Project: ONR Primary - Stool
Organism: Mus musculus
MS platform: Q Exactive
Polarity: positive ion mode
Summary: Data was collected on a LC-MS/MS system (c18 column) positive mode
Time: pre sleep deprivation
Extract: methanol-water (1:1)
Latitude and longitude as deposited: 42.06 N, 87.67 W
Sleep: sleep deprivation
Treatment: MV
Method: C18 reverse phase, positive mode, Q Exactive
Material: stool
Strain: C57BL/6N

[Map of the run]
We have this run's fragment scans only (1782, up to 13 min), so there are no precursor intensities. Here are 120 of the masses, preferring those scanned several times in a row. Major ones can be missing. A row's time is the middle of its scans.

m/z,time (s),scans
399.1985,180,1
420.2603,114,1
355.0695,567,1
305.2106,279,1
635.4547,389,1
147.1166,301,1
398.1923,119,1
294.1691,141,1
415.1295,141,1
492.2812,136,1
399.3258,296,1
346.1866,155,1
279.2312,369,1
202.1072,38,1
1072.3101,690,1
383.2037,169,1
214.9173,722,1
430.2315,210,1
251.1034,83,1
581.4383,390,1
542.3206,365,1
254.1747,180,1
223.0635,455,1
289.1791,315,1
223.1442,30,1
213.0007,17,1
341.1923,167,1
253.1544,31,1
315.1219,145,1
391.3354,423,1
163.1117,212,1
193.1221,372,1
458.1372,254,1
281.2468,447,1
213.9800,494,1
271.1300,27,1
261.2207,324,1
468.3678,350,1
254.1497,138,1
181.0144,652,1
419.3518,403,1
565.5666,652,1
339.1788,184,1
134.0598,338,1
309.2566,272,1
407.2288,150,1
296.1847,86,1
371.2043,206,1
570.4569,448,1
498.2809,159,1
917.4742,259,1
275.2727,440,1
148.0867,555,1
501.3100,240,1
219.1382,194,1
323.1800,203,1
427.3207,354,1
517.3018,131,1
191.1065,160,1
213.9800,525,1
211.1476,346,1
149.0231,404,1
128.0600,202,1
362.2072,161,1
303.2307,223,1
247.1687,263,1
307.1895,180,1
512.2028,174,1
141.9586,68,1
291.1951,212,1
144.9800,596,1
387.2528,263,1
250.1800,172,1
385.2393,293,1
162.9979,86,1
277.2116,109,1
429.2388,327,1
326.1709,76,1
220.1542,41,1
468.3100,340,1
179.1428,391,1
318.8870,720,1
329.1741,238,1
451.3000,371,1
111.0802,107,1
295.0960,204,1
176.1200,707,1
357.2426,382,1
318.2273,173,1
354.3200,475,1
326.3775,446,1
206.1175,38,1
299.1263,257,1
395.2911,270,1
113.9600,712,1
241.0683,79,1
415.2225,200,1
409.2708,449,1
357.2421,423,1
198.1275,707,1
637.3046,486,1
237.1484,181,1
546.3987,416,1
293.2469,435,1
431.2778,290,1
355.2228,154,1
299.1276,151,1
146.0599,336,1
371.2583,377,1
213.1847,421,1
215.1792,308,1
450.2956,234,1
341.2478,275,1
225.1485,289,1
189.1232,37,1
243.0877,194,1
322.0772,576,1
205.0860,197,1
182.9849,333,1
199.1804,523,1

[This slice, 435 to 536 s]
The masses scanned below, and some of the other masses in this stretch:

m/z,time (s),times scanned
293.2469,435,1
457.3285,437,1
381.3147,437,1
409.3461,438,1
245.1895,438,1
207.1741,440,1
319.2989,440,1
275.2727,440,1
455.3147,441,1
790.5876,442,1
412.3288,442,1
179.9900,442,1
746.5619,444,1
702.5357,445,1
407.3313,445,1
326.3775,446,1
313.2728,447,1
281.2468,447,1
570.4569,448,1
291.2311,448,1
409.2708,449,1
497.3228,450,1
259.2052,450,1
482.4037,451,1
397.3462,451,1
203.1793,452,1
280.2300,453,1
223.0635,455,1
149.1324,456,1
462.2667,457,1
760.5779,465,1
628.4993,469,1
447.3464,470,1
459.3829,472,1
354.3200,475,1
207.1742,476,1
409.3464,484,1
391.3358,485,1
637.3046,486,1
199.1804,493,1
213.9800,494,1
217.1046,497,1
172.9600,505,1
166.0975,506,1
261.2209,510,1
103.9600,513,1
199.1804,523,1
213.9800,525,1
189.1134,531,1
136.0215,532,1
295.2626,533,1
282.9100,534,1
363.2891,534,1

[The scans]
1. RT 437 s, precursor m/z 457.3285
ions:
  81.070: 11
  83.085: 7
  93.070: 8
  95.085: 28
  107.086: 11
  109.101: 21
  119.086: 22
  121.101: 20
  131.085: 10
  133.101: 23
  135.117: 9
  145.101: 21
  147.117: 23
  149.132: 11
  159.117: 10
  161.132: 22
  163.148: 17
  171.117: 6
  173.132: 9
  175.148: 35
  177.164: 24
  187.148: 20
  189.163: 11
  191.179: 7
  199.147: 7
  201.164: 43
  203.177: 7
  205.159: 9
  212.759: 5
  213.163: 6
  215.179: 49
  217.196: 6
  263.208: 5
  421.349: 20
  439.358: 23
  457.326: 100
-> Formula only (level 4): C29H44O4, [M+H]+.
Fragment ions:
457.326 precursor
217.196 C16H25+
215.179 C16H23+
213.163 C16H21+
205.159 C14H21O+
201.164 C15H21+
199.147 C15H19+
191.179 C14H23+
189.163 C14H21+
187.148 C14H19+
177.164 C13H21+
175.148 C13H19+
173.132 C13H17+
171.117 C13H15+
163.148 C12H19+
161.132 C12H17+
159.117 C12H15+
149.132 C11H17+
147.117 C11H15+
145.101 C11H13+
135.117 C10H15+
133.101 C10H13+
131.085 C10H11+
121.101 C9H13+
119.086 C9H11+
109.101 C8H13+
107.086 C8H11+
95.085 C7H11+
93.070 C7H9+
83.085 C6H11+
81.070 C6H9+

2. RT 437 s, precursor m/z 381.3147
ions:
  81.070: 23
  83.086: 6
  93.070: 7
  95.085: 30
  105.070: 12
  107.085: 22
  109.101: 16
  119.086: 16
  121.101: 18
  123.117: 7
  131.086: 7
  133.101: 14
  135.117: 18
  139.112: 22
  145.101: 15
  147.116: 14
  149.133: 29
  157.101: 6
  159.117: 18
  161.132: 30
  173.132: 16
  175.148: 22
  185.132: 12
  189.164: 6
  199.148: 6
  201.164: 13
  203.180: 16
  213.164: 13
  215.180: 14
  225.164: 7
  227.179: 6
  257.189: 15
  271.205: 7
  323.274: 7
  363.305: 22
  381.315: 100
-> The ion is C27H41O+. (p = 0.99).
Fragment ions:
381.315 precursor
363.305 C27H39+ loss of H2O
323.274 C24H35+ loss of C3H6O
271.205 C19H27O+ loss of C8H14
257.189 C18H25O+ loss of C9H16
227.179 C17H23+ loss of C10H18O
225.164 C17H21+ loss of C10H20O
215.180 C16H23+ loss of C11H18O
213.164 C16H21+ loss of C11H20O
203.180 C15H23+ loss of C12H18O
201.164 C15H21+ loss of C12H20O
199.148 C15H19+ loss of C12H22O
189.164 C14H21+ loss of C13H20O
185.132 C14H17+ loss of C13H24O
175.148 C13H19+
173.132 C13H17+
161.132 C12H17+
159.117 C12H15+
157.101 C12H13+
149.133 C11H17+
147.116 C11H15+
145.101 C11H13+
139.112 C9H15O+
135.117 C10H15+
133.101 C10H13+
131.086 C10H11+
123.117 C9H15+
121.101 C9H13+
119.086 C9H11+
109.101 C8H13+
107.085 C8H11+
105.070 C8H9+
95.085 C7H11+
93.070 C7H9+
83.086 C6H11+
81.070 C6H9+

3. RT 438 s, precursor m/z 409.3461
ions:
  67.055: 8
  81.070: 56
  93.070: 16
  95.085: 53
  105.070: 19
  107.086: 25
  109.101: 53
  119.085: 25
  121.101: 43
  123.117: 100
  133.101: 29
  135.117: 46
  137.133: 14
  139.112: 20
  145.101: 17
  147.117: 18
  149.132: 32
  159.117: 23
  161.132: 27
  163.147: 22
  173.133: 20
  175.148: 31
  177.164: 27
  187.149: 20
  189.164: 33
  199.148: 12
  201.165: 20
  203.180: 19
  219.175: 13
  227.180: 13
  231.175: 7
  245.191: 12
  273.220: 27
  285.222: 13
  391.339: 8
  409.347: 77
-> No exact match. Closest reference: Protopanaxadiol, CC(C)=CCCC(C)(O)C1CCC2(C)C1C(O)CC1C3(C)CCC(O)C(C)(C)C3CCC12C ([M+H-2H2O]+ 425.3778), shifted by -16.0313 (-CH4). That gives C29H45O+. The scaffold is a hypothesis.
Fragment ions:
409.347 precursor
273.220 C19H29O+ loss of C10H16
245.191 C17H25O+ loss of C12H20
203.180 C15H23+
201.165 C15H21+
199.148 C15H19+
189.164 C14H21+
187.149 C14H19+
177.164 C13H21+
175.148 C13H19+
173.133 C13H17+
163.147 C12H19+
161.132 C12H17+
159.117 C12H15+
149.132 C11H17+
147.117 C11H15+
145.101 C11H13+
137.133 C10H17+
135.117 C10H15+
133.101 C10H13+
123.117 C9H15+
121.101 C9H13+
119.085 C9H11+
109.101 C8H13+
107.086 C8H11+
105.070 C8H9+
95.085 C7H11+
93.070 C7H9+
81.070 C6H9+
67.055 C5H7+

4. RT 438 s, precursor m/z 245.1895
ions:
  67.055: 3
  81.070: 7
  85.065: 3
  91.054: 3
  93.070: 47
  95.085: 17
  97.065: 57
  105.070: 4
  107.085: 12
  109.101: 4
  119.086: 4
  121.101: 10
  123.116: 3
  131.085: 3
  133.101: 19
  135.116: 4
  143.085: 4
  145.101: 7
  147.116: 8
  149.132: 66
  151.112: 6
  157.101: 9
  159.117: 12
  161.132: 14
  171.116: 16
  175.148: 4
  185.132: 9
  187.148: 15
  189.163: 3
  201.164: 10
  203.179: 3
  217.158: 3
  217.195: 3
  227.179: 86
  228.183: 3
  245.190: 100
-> The ion is C17H25O+. (p = 1.00).
Fragment ions:
245.190 precursor
227.179 C17H23+ loss of H2O
201.164 C15H21+ loss of C2H4O
187.148 C14H19+ loss of C3H6O
185.132 C14H17+ loss of C3H8O
175.148 C13H19+ loss of C4H6O
171.116 C13H15+ loss of C4H10O
161.132 C12H17+ loss of C5H8O
159.117 C12H15+ loss of C5H10O
157.101 C12H13+ loss of C5H12O
151.112 C10H15O+ loss of C7H10
149.132 C11H17+ loss of C6H8O
147.116 C11H15+ loss of C6H10O
145.101 C11H13+ loss of C6H12O
143.085 C11H11+ loss of C6H14O
135.116 C10H15+ loss of C7H10O
133.101 C10H13+ loss of C7H12O
121.101 C9H13+ loss of C8H12O
119.086 C9H11+ loss of C8H14O
109.101 C8H13+ loss of C9H12O
107.085 C8H11+ loss of C9H14O
105.070 C8H9+ loss of C9H16O
97.065 C6H9O+ loss of C11H16
95.085 C7H11+ loss of C10H14O
93.070 C7H9+ loss of C10H16O
81.070 C6H9+ loss of C11H16O

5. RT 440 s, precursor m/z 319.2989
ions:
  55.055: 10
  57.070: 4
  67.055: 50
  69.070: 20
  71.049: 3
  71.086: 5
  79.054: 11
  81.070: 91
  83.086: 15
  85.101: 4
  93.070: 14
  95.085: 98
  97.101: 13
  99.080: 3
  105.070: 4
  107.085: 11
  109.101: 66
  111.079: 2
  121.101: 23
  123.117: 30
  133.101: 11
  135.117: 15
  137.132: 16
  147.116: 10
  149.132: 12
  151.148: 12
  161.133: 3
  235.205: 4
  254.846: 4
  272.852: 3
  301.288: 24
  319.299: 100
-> The ion is C22H39O+. (p = 1.00). Class: Fatty Acyls.
Fragment ions:
319.299 precursor
301.288 C22H37+ loss of H2O
151.148 C11H19+ loss of C11H20O
149.132 C11H17+ loss of C11H22O
147.116 C11H15+ loss of C11H24O
137.132 C10H17+ loss of C12H22O
135.117 C10H15+ loss of C12H24O
133.101 C10H13+ loss of C12H26O
123.117 C9H15+ loss of C13H24O
121.101 C9H13+ loss of C13H26O
109.101 C8H13+
107.085 C8H11+
105.070 C8H9+
97.101 C7H13+
95.085 C7H11+
93.070 C7H9+
83.086 C6H11+
81.070 C6H9+
79.054 C6H7+
71.086 C5H11+
69.070 C5H9+
67.055 C5H7+
57.070 C4H9+
55.055 C4H7+

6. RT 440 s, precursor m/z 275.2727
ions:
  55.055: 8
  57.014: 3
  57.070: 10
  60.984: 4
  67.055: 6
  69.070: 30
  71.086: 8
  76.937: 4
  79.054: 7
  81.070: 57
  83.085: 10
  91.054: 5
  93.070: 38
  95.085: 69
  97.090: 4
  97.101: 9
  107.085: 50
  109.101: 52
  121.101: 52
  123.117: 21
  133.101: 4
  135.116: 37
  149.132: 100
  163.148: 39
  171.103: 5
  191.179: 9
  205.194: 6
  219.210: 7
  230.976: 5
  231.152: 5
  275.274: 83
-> The ion is C20H35+. (p = 1.00).
Fragment ions:
275.274 precursor
219.210 C16H27+ loss of C4H8
205.194 C15H25+ loss of C5H10
191.179 C14H23+ loss of C6H12
163.148 C12H19+ loss of C8H16
149.132 C11H17+ loss of C9H18
135.116 C10H15+ loss of C10H20
133.101 C10H13+ loss of C10H22
123.117 C9H15+ loss of C11H20
121.101 C9H13+ loss of C11H22
109.101 C8H13+ loss of C12H22
107.085 C8H11+ loss of C12H24
97.101 C7H13+ loss of C13H22
95.085 C7H11+ loss of C13H24
93.070 C7H9+ loss of C13H26
91.054 C7H7+ loss of C13H28
83.085 C6H11+ loss of C14H24
81.070 C6H9+ loss of C14H26
79.054 C6H7+ loss of C14H28
71.086 C5H11+
69.070 C5H9+
67.055 C5H7+
57.070 C4H9+
55.055 C4H7+

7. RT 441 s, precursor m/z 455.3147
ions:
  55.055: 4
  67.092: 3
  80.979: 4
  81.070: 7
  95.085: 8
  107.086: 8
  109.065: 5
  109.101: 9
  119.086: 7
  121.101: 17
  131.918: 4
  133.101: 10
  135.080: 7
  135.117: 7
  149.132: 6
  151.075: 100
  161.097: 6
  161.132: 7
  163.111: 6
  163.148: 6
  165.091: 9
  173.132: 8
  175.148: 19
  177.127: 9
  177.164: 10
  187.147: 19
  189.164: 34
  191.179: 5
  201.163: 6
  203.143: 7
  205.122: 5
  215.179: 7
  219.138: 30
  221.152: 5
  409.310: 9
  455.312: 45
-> The ion is C29H43O4+. (p = 0.99).
Fragment ions:
455.312 precursor
409.310 C28H41O2+ loss of CH2O2
219.138 C14H19O2+
215.179 C16H23+
205.122 C13H17O2+
203.143 C14H19O+
191.179 C14H23+
189.164 C14H21+
187.147 C14H19+
177.164 C13H21+
177.127 C12H17O+
175.148 C13H19+
173.132 C13H17+
165.091 C10H13O2+
163.148 C12H19+
163.111 C11H15O+
161.132 C12H17+
151.075 C9H11O2+
149.132 C11H17+
135.117 C10H15+
135.080 C9H11O+
133.101 C10H13+
121.101 C9H13+
119.086 C9H11+
109.101 C8H13+
109.065 C7H9O+
107.086 C8H11+
95.085 C7H11+
81.070 C6H9+

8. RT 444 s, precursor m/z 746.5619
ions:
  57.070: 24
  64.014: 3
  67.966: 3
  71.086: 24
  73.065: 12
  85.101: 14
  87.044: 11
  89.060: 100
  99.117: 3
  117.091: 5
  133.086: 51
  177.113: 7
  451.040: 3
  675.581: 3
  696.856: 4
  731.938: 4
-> Likely formula C37H76O13 ([M+NH4]+, ion C37H80NO13+). (p = 0.96). Class: Organooxygen compounds.
Fragment ions:
177.113 C8H17O4+
133.086 C6H13O3+
117.091 C6H13O2+
89.060 C4H9O2+
87.044 C4H7O2+
85.101 C6H13+
73.065 C4H9O+
71.086 C5H11+
57.070 C4H9+

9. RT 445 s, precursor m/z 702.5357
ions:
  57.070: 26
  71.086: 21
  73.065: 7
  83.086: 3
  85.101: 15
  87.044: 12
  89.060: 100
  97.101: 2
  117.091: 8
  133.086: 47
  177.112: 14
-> Likely formula C35H72O12 ([M+NH4]+, ion C35H76NO12+). (p = 0.95). Class: Organooxygen compounds.
Fragment ions:
177.112 C8H17O4+
133.086 C6H13O3+
117.091 C6H13O2+
89.060 C4H9O2+
87.044 C4H7O2+
85.101 C6H13+
73.065 C4H9O+
71.086 C5H11+
57.070 C4H9+

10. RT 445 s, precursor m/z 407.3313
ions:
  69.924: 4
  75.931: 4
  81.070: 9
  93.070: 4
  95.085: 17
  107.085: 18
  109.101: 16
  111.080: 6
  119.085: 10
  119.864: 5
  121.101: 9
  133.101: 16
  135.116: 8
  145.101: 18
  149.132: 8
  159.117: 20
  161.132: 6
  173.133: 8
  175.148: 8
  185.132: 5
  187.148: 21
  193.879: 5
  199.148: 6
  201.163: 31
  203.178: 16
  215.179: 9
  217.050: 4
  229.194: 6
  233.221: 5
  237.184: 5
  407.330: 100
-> The ion is C29H43O+. (p = 1.00).
Fragment ions:
407.330 precursor
229.194 C17H25+ loss of C12H18O
215.179 C16H23+ loss of C13H20O
201.163 C15H21+
199.148 C15H19+
187.148 C14H19+
185.132 C14H17+
175.148 C13H19+
173.133 C13H17+
161.132 C12H17+
159.117 C12H15+
149.132 C11H17+
145.101 C11H13+
135.116 C10H15+
133.101 C10H13+
121.101 C9H13+
119.085 C9H11+
111.080 C7H11O+
109.101 C8H13+
107.085 C8H11+
95.085 C7H11+
93.070 C7H9+
81.070 C6H9+

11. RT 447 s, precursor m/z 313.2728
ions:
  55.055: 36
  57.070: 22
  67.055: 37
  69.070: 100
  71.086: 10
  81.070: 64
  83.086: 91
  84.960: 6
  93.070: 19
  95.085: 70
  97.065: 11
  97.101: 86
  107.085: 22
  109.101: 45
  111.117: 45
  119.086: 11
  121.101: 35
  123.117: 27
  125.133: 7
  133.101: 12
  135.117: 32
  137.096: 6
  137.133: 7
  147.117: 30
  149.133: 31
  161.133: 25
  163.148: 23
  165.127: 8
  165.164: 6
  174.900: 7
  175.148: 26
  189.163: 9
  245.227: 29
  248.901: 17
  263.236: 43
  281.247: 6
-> The ion is C19H37O3+. (p = 1.00). Class: Fatty Acyls.
Fragment ions:
281.247 C18H33O2+ loss of CH4O
263.236 C18H31O+
245.227 C18H29+
165.164 C12H21+ loss of C7H16O3
165.127 C11H17O+
163.148 C12H19+
161.133 C12H17+
149.133 C11H17+
147.117 C11H15+
137.133 C10H17+ loss of C9H20O3
137.096 C9H13O+
135.117 C10H15+
133.101 C10H13+
125.133 C9H17+ loss of C10H20O3
123.117 C9H15+ loss of C10H22O3
121.101 C9H13+
119.086 C9H11+
111.117 C8H15+
109.101 C8H13+
107.085 C8H11+
97.101 C7H13+
97.065 C6H9O+
95.085 C7H11+
93.070 C7H9+
83.086 C6H11+
81.070 C6H9+
71.086 C5H11+
69.070 C5H9+
67.055 C5H7+
57.070 C4H9+
55.055 C4H7+

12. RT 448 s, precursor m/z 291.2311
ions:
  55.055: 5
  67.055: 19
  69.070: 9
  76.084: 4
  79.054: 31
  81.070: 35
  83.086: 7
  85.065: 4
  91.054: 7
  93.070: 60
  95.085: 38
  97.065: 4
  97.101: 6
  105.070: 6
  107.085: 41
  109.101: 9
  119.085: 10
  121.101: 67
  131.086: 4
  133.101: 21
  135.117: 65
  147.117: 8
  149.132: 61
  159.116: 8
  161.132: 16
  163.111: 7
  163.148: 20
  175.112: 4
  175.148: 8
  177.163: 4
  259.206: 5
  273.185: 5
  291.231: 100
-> The ion is C19H31O2+. (p = 1.00).
Fragment ions:
291.231 precursor
259.206 C18H27O+ loss of CH4O
177.163 C13H21+ loss of C6H10O2
175.148 C13H19+ loss of C6H12O2
175.112 C12H15O+ loss of C7H16O
163.148 C12H19+ loss of C7H12O2
163.111 C11H15O+ loss of C8H16O
161.132 C12H17+ loss of C7H14O2
159.116 C12H15+ loss of C7H16O2
149.132 C11H17+ loss of C8H14O2
147.117 C11H15+ loss of C8H16O2
135.117 C10H15+ loss of C9H16O2
133.101 C10H13+ loss of C9H18O2
131.086 C10H11+ loss of C9H20O2
121.101 C9H13+ loss of C10H18O2
119.085 C9H11+ loss of C10H20O2
109.101 C8H13+ loss of C11H18O2
107.085 C8H11+ loss of C11H20O2
105.070 C8H9+ loss of C11H22O2
97.101 C7H13+ loss of C12H18O2
97.065 C6H9O+ loss of C13H22O
95.085 C7H11+ loss of C12H20O2
93.070 C7H9+ loss of C12H22O2
91.054 C7H7+
85.065 C5H9O+
83.086 C6H11+
81.070 C6H9+
79.054 C6H7+
69.070 C5H9+
67.055 C5H7+
55.055 C4H7+

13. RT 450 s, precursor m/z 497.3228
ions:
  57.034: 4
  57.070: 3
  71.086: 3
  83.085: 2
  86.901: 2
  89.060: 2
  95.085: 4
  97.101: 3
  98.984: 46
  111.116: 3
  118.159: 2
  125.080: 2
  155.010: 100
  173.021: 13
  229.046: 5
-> Lipid LPG O-18:1 (C24H49O8P, [M+H]+); chains and positions are not fixed. (p = 0.94).
Fragment ions:
229.046 C6H14O7P+
173.021 C3H10O6P+
155.010 C3H8O5P+
98.984 H4O4P+
95.085 C7H11+

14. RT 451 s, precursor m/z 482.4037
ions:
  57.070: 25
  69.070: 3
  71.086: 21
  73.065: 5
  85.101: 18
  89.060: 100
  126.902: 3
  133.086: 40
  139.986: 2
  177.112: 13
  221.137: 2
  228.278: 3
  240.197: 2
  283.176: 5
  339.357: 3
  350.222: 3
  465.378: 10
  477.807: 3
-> Likely formula C25H52O7 ([M+NH4]+, ion C25H56NO7+). (p = 0.97). Class: Organooxygen compounds.
Fragment ions:
465.378 C25H53O7+ loss of NH3
283.176 C12H27O7+ loss of C13H29N
85.101 C6H13+
73.065 C4H9O+
71.086 C5H11+
57.070 C4H9+

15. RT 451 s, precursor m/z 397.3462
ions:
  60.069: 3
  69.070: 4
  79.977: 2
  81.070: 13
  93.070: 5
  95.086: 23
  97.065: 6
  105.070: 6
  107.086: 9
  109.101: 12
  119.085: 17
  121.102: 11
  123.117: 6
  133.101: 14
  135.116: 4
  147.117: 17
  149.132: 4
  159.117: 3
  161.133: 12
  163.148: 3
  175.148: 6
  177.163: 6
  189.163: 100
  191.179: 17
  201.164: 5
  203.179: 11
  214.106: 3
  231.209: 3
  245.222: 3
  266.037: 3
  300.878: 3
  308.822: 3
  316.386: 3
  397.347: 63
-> The ion is C28H45O+. (p = 0.97).
Fragment ions:
397.347 precursor
203.179 C15H23+ loss of C13H22O
201.164 C15H21+ loss of C13H24O
191.179 C14H23+
189.163 C14H21+
177.163 C13H21+
175.148 C13H19+
161.133 C12H17+
149.132 C11H17+
147.117 C11H15+
133.101 C10H13+
123.117 C9H15+
121.102 C9H13+
119.085 C9H11+
109.101 C8H13+
107.086 C8H11+
105.070 C8H9+
97.065 C6H9O+
95.086 C7H11+
93.070 C7H9+
81.070 C6H9+

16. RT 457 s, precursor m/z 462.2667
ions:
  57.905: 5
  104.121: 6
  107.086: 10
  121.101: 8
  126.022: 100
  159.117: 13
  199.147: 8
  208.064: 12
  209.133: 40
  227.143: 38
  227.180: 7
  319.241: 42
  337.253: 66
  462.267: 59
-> Tentative composition C26H40NO4S+. (p = 0.64).
Fragment ions:
462.267 precursor
337.253 C24H33O+ loss of C2H7NO3S
319.241 C24H31+
227.180 C17H23+
227.143 C16H19O+
209.133 C16H17+
208.064 C7H14NO4S+
199.147 C15H19+
159.117 C12H15+
126.022 C2H8NO3S+
121.101 C9H13+
107.086 C8H11+

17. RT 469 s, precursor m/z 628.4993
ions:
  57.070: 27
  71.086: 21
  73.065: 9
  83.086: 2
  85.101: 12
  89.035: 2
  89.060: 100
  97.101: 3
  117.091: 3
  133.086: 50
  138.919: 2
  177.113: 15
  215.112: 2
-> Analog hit: Polidocanol | CCCCCCCCCCCCOCCOCCOCCOCCOCCOCCOCCOCCOCCO | [M+NH4]+ | delta +28.0313 | +C2H4. Ion C32H70NO10+, neutral C32H66O10. Reads as C2H4 more (chain two carbons longer, or two methyls). The link is tentative.
Fragment ions:
177.113 C8H17O4+
133.086 C6H13O3+
117.091 C6H13O2+
97.101 C7H13+
89.060 C4H9O2+
85.101 C6H13+
83.086 C6H11+
73.065 C4H9O+
71.086 C5H11+
57.070 C4H9+

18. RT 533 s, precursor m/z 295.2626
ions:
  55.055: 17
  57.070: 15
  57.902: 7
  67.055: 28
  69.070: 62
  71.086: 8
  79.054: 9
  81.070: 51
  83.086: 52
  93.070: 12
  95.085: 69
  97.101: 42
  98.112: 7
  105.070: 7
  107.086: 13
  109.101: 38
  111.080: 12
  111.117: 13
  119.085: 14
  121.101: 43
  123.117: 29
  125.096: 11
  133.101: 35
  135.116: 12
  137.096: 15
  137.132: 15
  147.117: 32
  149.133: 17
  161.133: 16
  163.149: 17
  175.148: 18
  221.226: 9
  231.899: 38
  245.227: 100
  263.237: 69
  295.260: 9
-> Tentatively the lipid FA 18:1;O methyl ester (C19H36O3, [M+H-H2O]+). (p = 0.65).
Fragment ions:
295.260 precursor
263.237 C18H31O+ loss of CH4O
245.227 C18H29+
221.226 C16H29+ loss of C3H6O2
163.149 C12H19+ loss of C7H16O2
161.133 C12H17+
149.133 C11H17+ loss of C8H18O2
147.117 C11H15+
137.132 C10H17+ loss of C9H18O2
137.096 C9H13O+ loss of C10H22O
135.116 C10H15+ loss of C9H20O2
133.101 C10H13+
125.096 C8H13O+ loss of C11H22O
123.117 C9H15+ loss of C10H20O2
121.101 C9H13+ loss of C10H22O2
119.085 C9H11+
111.117 C8H15+ loss of C11H20O2
111.080 C7H11O+ loss of C12H24O
109.101 C8H13+ loss of C11H22O2
107.086 C8H11+ loss of C11H24O2
105.070 C8H9+
97.101 C7H13+ loss of C12H22O2
95.085 C7H11+
93.070 C7H9+
83.086 C6H11+
81.070 C6H9+
79.054 C6H7+
71.086 C5H11+
69.070 C5H9+
67.055 C5H7+
57.070 C4H9+
55.055 C4H7+

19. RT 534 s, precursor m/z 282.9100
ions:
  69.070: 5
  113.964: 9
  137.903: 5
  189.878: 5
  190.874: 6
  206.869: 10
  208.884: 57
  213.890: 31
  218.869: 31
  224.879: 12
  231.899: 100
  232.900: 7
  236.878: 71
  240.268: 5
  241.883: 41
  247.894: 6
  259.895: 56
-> Reads as inorganic or metal-containing ion. (p = 0.80)

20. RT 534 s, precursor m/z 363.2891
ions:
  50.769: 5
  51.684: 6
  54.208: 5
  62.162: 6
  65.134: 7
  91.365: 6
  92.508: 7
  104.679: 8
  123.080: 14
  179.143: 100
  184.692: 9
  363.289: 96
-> Tentative composition C23H39O3+. Another ion of the same compound would help confirm this. (p = 0.55).
Fragment ions:
363.289 precursor
179.143 C12H19O+ loss of C11H20O2
123.080 C8H11O+

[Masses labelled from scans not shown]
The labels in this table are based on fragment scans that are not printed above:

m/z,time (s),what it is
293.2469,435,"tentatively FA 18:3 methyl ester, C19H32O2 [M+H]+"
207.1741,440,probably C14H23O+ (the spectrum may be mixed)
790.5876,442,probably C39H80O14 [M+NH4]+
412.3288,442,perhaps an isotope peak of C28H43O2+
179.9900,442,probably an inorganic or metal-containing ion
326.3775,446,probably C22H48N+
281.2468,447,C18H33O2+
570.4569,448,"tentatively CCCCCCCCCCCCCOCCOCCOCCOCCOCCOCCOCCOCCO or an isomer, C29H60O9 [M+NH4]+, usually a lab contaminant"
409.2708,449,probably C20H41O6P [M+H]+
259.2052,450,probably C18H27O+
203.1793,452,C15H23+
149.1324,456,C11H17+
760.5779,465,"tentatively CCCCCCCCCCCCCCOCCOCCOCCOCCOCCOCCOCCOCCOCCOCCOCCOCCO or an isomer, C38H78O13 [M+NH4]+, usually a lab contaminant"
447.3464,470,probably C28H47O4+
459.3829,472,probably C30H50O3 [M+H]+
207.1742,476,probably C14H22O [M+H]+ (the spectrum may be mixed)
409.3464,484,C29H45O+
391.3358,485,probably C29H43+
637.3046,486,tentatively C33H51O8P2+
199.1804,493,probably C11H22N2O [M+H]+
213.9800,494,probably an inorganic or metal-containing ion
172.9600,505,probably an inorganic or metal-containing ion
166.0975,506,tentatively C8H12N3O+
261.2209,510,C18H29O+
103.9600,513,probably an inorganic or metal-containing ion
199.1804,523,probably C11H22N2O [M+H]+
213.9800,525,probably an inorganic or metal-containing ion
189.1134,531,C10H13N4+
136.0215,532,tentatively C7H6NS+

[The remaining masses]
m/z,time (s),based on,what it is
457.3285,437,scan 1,probably C29H44O4 [M+H]+
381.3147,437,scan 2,C27H41O+
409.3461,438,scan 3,C29H45O+
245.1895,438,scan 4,C17H25O+
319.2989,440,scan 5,C22H39O+
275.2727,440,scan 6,C20H35+
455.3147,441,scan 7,C29H43O4+
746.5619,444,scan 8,probably C37H76O13 [M+NH4]+
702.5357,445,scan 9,probably C35H72O12 [M+NH4]+
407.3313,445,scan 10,C29H43O+
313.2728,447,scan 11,C19H37O3+
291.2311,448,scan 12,C19H31O2+
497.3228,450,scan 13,"LPG O-18:1, C24H49O8P [M+H]+"
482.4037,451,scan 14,probably C25H52O7 [M+NH4]+
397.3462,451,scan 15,C28H45O+
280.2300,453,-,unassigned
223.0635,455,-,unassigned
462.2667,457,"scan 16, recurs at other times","tentatively C26H40NO4S+ (perhaps background, or a peak's tail)"
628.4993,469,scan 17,"probably C32H66O10 [M+NH4]+, in a PEG-type series, so probably a contaminant"
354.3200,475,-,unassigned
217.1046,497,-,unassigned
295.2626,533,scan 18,"tentatively FA 18:1;O methyl ester, C19H36O3 [M+H-H2O]+"
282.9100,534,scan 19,probably an inorganic or metal-containing ion
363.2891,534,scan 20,tentatively C23H39O3+